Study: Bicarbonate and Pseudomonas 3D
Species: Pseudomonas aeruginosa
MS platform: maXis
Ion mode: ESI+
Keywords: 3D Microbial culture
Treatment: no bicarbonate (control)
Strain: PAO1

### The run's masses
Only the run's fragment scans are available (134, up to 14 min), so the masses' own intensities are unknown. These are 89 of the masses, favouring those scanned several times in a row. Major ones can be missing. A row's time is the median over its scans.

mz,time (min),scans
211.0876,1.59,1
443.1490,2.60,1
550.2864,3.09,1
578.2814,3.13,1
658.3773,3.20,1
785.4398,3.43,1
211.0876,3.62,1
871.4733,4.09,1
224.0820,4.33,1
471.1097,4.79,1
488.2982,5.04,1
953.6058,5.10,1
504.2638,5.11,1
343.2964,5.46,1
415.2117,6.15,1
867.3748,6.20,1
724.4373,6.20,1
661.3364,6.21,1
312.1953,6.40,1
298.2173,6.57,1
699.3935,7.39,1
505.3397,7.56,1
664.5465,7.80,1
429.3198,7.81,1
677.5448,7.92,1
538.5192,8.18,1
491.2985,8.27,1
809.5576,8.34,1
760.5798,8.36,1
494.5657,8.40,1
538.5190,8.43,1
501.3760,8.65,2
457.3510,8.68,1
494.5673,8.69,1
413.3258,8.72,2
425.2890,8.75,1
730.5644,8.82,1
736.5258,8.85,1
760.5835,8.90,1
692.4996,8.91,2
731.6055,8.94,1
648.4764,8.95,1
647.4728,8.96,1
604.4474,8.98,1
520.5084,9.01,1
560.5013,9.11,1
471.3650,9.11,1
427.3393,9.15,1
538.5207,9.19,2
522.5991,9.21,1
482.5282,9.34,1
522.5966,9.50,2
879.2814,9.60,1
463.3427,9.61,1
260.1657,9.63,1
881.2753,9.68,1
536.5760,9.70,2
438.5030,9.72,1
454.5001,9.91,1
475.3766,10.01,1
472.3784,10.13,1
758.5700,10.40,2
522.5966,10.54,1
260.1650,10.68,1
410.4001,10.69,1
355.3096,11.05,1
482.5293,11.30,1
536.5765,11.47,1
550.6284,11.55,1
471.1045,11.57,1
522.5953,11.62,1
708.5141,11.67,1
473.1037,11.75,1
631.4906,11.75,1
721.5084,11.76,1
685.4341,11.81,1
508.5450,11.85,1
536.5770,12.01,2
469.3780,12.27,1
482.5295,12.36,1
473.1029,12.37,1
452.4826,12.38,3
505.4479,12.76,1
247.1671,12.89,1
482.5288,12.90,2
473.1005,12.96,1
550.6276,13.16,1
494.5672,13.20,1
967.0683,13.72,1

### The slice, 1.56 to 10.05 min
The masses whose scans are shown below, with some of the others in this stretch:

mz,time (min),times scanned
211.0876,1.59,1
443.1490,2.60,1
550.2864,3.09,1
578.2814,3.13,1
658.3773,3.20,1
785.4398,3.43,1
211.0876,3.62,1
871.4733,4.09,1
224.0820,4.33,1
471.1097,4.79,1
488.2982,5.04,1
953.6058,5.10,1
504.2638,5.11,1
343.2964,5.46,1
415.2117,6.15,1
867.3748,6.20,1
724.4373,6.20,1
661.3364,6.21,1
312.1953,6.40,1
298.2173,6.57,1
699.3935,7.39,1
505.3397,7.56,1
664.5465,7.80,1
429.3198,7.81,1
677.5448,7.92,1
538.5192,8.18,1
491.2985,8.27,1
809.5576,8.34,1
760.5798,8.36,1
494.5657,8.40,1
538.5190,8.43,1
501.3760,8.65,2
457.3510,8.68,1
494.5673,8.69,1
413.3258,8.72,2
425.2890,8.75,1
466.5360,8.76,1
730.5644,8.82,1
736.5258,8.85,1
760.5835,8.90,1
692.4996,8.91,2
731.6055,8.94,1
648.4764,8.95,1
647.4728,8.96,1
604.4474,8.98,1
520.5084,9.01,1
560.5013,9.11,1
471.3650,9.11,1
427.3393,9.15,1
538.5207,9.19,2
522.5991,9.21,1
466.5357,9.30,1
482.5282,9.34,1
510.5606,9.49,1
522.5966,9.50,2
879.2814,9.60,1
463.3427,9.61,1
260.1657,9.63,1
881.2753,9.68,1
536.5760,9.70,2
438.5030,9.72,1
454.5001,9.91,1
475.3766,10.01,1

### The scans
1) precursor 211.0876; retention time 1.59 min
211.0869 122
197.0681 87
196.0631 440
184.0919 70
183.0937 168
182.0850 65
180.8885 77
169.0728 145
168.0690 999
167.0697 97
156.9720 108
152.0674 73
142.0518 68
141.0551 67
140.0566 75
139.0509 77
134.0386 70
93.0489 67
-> Likely formula C13H10N2O ([M+H]+, ion C13H11N2O+). A better scan would help confirm this. Estimated probability 0.90.
Candidates, with the chance of each: Pyocyanin, C[n+]1c2ccccc2nc2c([O-])cccc21 as [M+H]+ 0.23; 1-Methoxyphenazine, COc1cccc2nc3ccccc3nc12 as [M+H]+ 0.10; C[n+]1c2ccccc2nc2cc(O)ccc21 as [M]+ 0.04; other 0.63
Fragment ions: 211.0869 C13H11N2O+ (precursor); 196.0631 C12H8N2O+•; 168.0690 C11H8N2+•

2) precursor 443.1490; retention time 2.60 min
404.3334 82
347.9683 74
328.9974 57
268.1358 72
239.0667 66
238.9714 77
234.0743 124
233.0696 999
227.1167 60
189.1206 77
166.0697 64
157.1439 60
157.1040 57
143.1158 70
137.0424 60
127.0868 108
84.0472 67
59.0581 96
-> By mass alone: 157.1439 C7H17N4+.

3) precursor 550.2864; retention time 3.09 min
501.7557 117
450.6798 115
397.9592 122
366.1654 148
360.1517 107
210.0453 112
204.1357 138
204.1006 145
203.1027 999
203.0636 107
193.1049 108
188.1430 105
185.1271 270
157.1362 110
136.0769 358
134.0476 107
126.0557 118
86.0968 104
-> By mass alone: 126.0557 C6H8NO2+, 86.0968 C5H12N+.

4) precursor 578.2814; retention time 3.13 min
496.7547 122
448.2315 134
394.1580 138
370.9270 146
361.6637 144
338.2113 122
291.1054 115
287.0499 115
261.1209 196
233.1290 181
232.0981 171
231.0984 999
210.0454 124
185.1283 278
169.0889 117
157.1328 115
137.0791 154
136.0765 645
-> Best ion formula, uncertain: C27H40N5O9+. Estimated probability 0.60.
Fragment ions: 338.2113 C22H28NO2+; 233.1290 C13H17N2O2+; 232.0981 C13H14NO3+; 231.0984 C9H15N2O5+; 185.1283 C9H17N2O2+; 169.0889 C12H11N+•; 157.1328 C8H17N2O+; 136.0765 C8H10NO+

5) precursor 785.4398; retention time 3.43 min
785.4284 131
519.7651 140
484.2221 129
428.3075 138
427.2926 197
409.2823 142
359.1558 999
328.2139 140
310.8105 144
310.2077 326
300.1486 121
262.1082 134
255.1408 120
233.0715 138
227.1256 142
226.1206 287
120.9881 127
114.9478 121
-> Likely formula C35H60N8O12 ([M+H]+, ion C35H61N8O12+). A better scan would help confirm this. Estimated probability 0.89.
Fragment ions: 484.2221 C17H34N5O11+; 310.2077 C11H28N5O5+; 255.1408 C6H19N6O5+

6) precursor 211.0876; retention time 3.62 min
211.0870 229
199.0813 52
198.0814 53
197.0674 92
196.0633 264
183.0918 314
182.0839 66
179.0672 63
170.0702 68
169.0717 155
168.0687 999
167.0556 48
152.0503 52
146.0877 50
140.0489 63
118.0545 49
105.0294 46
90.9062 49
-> Likely formula C13H10N2O ([M+H]+, ion C13H11N2O+). A better scan would help confirm this. Estimated probability 0.86.
Candidates, with the chance of each: Pyocyanin, C[n+]1c2ccccc2nc2c([O-])cccc21 as [M+H]+ 0.08; 1-Methoxyphenazine, COc1cccc2nc3ccccc3nc12 as [M+H]+ 0.07; C[n+]1c2ccccc2nc2cc(O)ccc21 as [M]+ 0.05; other 0.80
Fragment ions: 211.0870 C13H11N2O+ (precursor); 196.0633 C12H8N2O+•; 183.0918 C12H11N2+ (CO lost); 168.0687 C11H8N2+•; 152.0503 C11H6N+ (C2H5NO lost); 140.0489 C10H6N+ (C3H5NO lost)

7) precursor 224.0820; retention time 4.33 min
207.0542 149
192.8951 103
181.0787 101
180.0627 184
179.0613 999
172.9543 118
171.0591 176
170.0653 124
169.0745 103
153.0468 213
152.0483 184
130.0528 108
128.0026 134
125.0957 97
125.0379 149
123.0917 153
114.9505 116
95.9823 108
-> Tentatively phenazine-1-carboxamide, NC(=O)c1cccc2nc3ccccc3nc12 (C13H9N3O, [M+H]+). Estimated probability 0.52. Class: Diazanaphthalenes.
Candidates for C13H9N3O [M+H]+, with the chance of each: phenazine-1-carboxamide, NC(=O)c1cccc2nc3ccccc3nc12 0.52; other 0.48
Fragment ions: 207.0542 C13H7N2O+ (NH3 lost); 179.0613 C12H7N2+ (CH3NO lost); 169.0745 C11H9N2+ (C2HNO lost); 152.0483 C11H6N+ (C2H4N2O lost); 130.0528 C8H6N2+•

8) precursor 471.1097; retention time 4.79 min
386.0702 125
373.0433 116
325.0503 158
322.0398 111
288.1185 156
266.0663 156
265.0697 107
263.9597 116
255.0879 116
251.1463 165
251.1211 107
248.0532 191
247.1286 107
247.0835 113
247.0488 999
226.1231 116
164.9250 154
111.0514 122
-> Neutral losses: C6H10O4 to 325.0503. Formula candidates: C16H27N2O10S2+, score 0.11.

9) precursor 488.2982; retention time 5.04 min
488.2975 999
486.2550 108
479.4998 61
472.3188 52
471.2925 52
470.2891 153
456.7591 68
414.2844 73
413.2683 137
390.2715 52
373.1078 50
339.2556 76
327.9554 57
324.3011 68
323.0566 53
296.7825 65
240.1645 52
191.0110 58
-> Best ion formula, uncertain: C26H43NNaO6+.

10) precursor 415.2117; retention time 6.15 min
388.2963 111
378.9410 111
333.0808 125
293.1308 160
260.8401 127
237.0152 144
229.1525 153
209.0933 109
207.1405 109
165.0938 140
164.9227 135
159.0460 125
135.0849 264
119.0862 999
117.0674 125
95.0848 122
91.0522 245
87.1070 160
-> Best ion formula, uncertain: C24H31O6+. Some main peaks are unassigned, so the spectrum may be mixed.

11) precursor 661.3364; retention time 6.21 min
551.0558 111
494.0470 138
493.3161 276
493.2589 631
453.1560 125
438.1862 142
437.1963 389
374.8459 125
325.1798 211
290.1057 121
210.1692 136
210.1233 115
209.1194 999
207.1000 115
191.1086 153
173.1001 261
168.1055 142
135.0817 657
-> Best ion formula, uncertain: C39H49O9+. Some main peaks are unassigned, so the spectrum may be mixed.

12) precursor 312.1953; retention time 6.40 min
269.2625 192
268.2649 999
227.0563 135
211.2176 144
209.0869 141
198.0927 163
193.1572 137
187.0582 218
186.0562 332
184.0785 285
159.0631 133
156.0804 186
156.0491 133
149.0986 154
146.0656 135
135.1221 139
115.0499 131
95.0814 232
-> Ion formula C20H26NO2+; adduct and structure open. A better scan would help confirm this. Some main peaks are unassigned, so the spectrum may be mixed.

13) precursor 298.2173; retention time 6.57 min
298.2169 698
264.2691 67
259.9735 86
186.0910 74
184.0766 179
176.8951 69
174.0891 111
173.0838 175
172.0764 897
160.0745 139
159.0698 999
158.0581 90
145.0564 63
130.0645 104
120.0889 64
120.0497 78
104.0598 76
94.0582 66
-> Ion formula C20H28NO+; adduct and structure open. A better scan would help confirm this. Estimated probability 0.97.
Fragment ions: 298.2169 C20H28NO+ (precursor); 186.0910 C12H12NO+ (C8H16 lost); 184.0766 C12H10NO+ (C8H18 lost); 173.0838 C11H11NO+•; 172.0764 C11H10NO+ (C9H18 lost); 130.0645 C9H8N+ (C11H20O lost)

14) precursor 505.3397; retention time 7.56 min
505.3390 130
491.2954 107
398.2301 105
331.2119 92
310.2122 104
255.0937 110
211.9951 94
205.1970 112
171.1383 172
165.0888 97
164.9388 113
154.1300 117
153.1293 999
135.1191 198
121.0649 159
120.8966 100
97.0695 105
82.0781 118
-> Best ion formula, uncertain: C26H49O9+. Some main peaks are unassigned, so the spectrum may be mixed.

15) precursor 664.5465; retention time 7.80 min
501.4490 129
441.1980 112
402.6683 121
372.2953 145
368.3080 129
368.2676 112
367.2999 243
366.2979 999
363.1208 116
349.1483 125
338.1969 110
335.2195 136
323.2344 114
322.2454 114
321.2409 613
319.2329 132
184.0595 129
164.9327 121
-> Best ion formula, uncertain: C40H74NO6+. A better scan would help confirm this. Estimated probability 0.77.
Fragment ions: 501.4490 C30H61O5+ (C10H13NO lost); 366.2979 C22H40NO3+; 338.1969 C18H28NO5+; 335.2195 C20H31O4+; 323.2344 C23H31O+; 321.2409 C20H33O3+; 184.0595 C8H10NO4+

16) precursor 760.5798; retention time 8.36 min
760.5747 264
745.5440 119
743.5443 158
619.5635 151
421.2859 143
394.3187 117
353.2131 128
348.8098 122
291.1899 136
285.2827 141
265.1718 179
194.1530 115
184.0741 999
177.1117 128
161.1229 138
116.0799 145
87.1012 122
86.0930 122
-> Best ion formula, uncertain: C42H83NO8P+. A better scan would help confirm this.

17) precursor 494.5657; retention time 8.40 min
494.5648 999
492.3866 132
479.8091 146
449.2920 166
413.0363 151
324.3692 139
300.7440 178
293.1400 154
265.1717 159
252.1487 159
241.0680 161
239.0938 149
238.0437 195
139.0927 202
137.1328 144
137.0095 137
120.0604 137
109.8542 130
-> Best ion formula, uncertain: C34H72N+. A better scan would help confirm this. Some main peaks are unassigned, so the spectrum may be mixed.

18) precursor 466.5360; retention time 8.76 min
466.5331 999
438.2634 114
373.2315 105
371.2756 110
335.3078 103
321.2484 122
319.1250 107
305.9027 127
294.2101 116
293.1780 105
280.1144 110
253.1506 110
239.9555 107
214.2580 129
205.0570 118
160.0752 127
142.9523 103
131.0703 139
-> Best ion formula, uncertain: C32H68N+. A better scan would help confirm this. Some main peaks are unassigned, so the spectrum may be mixed.

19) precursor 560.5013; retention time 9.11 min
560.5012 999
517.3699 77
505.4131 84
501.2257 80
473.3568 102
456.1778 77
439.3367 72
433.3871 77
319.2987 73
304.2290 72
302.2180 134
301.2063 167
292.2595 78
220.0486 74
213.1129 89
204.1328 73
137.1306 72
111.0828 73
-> Ion formula C34H67NNaO3+; adduct and structure open. This ion alone may not settle the call.

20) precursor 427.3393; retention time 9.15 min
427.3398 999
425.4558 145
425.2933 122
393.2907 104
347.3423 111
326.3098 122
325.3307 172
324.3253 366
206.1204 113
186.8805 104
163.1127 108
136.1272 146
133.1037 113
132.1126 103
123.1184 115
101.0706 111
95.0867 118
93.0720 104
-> By mass alone: 163.1127 C11H15O+, 132.1126 C5H14N3O+, 101.0706 C4H9N2O+.

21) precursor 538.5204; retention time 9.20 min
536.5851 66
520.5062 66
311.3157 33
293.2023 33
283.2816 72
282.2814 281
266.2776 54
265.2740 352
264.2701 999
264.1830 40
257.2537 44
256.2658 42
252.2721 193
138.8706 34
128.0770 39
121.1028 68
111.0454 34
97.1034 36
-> Cer 18:1;O2/16:0, C34H67NO3, [M+H]+; ceramide by its class-specific fragments.
Fragment ions: 520.5062 C34H66NO2+ (H2O lost); 264.2701 C18H34N+

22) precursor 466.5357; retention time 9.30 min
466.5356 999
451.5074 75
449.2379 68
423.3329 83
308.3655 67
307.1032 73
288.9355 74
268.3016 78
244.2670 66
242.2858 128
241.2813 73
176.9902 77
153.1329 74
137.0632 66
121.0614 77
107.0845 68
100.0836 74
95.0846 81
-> Best ion formula, uncertain: C32H68N+.

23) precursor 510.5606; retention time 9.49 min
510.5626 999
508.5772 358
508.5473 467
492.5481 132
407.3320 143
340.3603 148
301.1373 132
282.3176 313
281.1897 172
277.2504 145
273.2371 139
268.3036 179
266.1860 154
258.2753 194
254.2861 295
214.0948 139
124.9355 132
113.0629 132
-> Best ion formula, uncertain: C34H72NO+. Some main peaks are unassigned, so the spectrum may be mixed.

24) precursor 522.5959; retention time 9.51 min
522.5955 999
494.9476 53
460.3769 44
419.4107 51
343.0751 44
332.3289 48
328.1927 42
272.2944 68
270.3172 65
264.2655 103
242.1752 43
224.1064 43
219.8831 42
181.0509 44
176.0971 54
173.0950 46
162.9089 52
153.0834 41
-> Best ion formula, uncertain: C36H76N+.

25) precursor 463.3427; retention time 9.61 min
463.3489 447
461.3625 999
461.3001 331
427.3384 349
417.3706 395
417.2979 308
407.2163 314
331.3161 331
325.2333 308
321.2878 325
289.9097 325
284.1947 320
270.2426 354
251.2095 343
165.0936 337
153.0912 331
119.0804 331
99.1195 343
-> Neutral losses: C2H6O to 417.2979. By mass alone: 119.0804 C4H11N2O2+.

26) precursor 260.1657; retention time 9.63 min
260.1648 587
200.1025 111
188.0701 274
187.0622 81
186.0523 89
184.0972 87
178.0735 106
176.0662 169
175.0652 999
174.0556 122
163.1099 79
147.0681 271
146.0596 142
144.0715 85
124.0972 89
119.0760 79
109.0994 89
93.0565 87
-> Likely formula C16H21NO2 ([M+H]+, ion C16H22NO2+).

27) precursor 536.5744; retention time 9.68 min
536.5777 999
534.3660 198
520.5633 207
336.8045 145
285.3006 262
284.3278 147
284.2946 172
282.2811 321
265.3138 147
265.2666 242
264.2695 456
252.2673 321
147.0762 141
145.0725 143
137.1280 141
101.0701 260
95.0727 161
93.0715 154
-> Best ion formula, uncertain: C36H74NO+. A better scan would help confirm this. Some main peaks are unassigned, so the spectrum may be mixed.

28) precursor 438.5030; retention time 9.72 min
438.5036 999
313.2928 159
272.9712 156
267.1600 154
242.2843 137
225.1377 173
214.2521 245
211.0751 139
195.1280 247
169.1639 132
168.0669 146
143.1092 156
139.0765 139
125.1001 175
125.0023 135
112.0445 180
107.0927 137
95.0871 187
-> Best ion formula, uncertain: C30H64N+. Some main peaks are unassigned, so the spectrum may be mixed.

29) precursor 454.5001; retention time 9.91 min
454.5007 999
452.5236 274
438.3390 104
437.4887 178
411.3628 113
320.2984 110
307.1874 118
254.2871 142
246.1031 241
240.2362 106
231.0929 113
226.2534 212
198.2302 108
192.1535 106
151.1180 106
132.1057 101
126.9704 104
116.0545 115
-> Best ion formula, uncertain: C30H64NO+. A better scan would help confirm this. Some main peaks are unassigned, so the spectrum may be mixed.

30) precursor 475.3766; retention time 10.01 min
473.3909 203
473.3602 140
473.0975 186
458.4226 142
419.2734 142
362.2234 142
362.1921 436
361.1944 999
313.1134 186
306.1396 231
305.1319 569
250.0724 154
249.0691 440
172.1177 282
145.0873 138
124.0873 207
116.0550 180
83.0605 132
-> By mass alone: 172.1177 C6H14N5O+, 83.0605 C4H7N2+.

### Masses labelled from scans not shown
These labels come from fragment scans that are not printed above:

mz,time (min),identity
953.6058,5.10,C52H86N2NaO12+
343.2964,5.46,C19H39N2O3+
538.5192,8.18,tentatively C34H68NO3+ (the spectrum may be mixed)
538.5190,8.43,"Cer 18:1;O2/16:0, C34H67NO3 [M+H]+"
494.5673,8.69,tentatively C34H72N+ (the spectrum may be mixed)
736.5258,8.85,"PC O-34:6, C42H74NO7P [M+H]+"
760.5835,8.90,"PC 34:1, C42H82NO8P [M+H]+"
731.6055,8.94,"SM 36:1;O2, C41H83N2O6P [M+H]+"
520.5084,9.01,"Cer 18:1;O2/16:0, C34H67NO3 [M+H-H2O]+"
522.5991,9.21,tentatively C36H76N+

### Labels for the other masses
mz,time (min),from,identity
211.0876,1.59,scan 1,probably C13H10N2O [M+H]+
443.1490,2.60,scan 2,unknown
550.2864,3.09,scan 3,unknown
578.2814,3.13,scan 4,tentatively C27H40N5O9+
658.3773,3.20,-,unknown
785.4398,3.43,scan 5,probably C35H60N8O12 [M+H]+
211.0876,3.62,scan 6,probably C13H10N2O [M+H]+
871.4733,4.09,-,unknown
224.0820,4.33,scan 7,"tentatively phenazine-1-carboxamide, C13H9N3O [M+H]+"
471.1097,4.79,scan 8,unknown
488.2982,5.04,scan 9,tentatively C26H43NNaO6+
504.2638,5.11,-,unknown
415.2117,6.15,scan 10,tentatively C24H31O6+ (the spectrum may be mixed)
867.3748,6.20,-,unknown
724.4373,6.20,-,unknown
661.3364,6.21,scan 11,tentatively C39H49O9+ (the spectrum may be mixed)
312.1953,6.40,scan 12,probably C20H26NO2+ (the spectrum may be mixed)
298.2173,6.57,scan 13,probably C20H28NO+
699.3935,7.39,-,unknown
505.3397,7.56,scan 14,tentatively C26H49O9+ (the spectrum may be mixed)
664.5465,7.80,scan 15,tentatively C40H74NO6+
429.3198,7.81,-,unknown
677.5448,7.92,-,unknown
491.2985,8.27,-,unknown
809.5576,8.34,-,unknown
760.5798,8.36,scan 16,tentatively C42H83NO8P+
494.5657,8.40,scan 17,tentatively C34H72N+ (the spectrum may be mixed)
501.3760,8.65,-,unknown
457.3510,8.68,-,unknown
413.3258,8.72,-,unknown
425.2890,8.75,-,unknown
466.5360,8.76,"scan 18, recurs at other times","tentatively C32H68N+ (the spectrum may be mixed) (perhaps background, or a peak's tail)"
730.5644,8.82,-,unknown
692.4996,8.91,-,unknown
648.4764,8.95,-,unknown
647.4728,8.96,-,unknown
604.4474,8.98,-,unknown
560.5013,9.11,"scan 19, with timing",probably [M+Na]+ of the molecule that gives 538.5207 (Cer 18:1;O2/16:0)
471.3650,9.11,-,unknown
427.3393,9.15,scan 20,unknown
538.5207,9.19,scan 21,"Cer 18:1;O2/16:0, C34H67NO3 [M+H]+"
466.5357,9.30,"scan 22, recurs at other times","tentatively C32H68N+ (perhaps background, or a peak's tail)"
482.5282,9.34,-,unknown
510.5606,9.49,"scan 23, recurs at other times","tentatively C34H72NO+ (the spectrum may be mixed) (perhaps background, or a peak's tail)"
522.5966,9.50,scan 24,tentatively C36H76N+
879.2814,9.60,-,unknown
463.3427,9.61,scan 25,unknown
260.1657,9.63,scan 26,probably C16H21NO2 [M+H]+
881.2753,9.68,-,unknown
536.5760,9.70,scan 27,tentatively C36H74NO+ (the spectrum may be mixed)
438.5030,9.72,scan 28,tentatively C30H64N+ (the spectrum may be mixed)
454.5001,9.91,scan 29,tentatively C30H64NO+ (the spectrum may be mixed)
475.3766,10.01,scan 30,unknown

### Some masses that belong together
- At 9.19 min, 2 masses probably come from one molecule, Cer 18:1;O2/16:0 (C34H67NO3): 538.5207 [M+H]+ and 560.5013 [M+Na]+.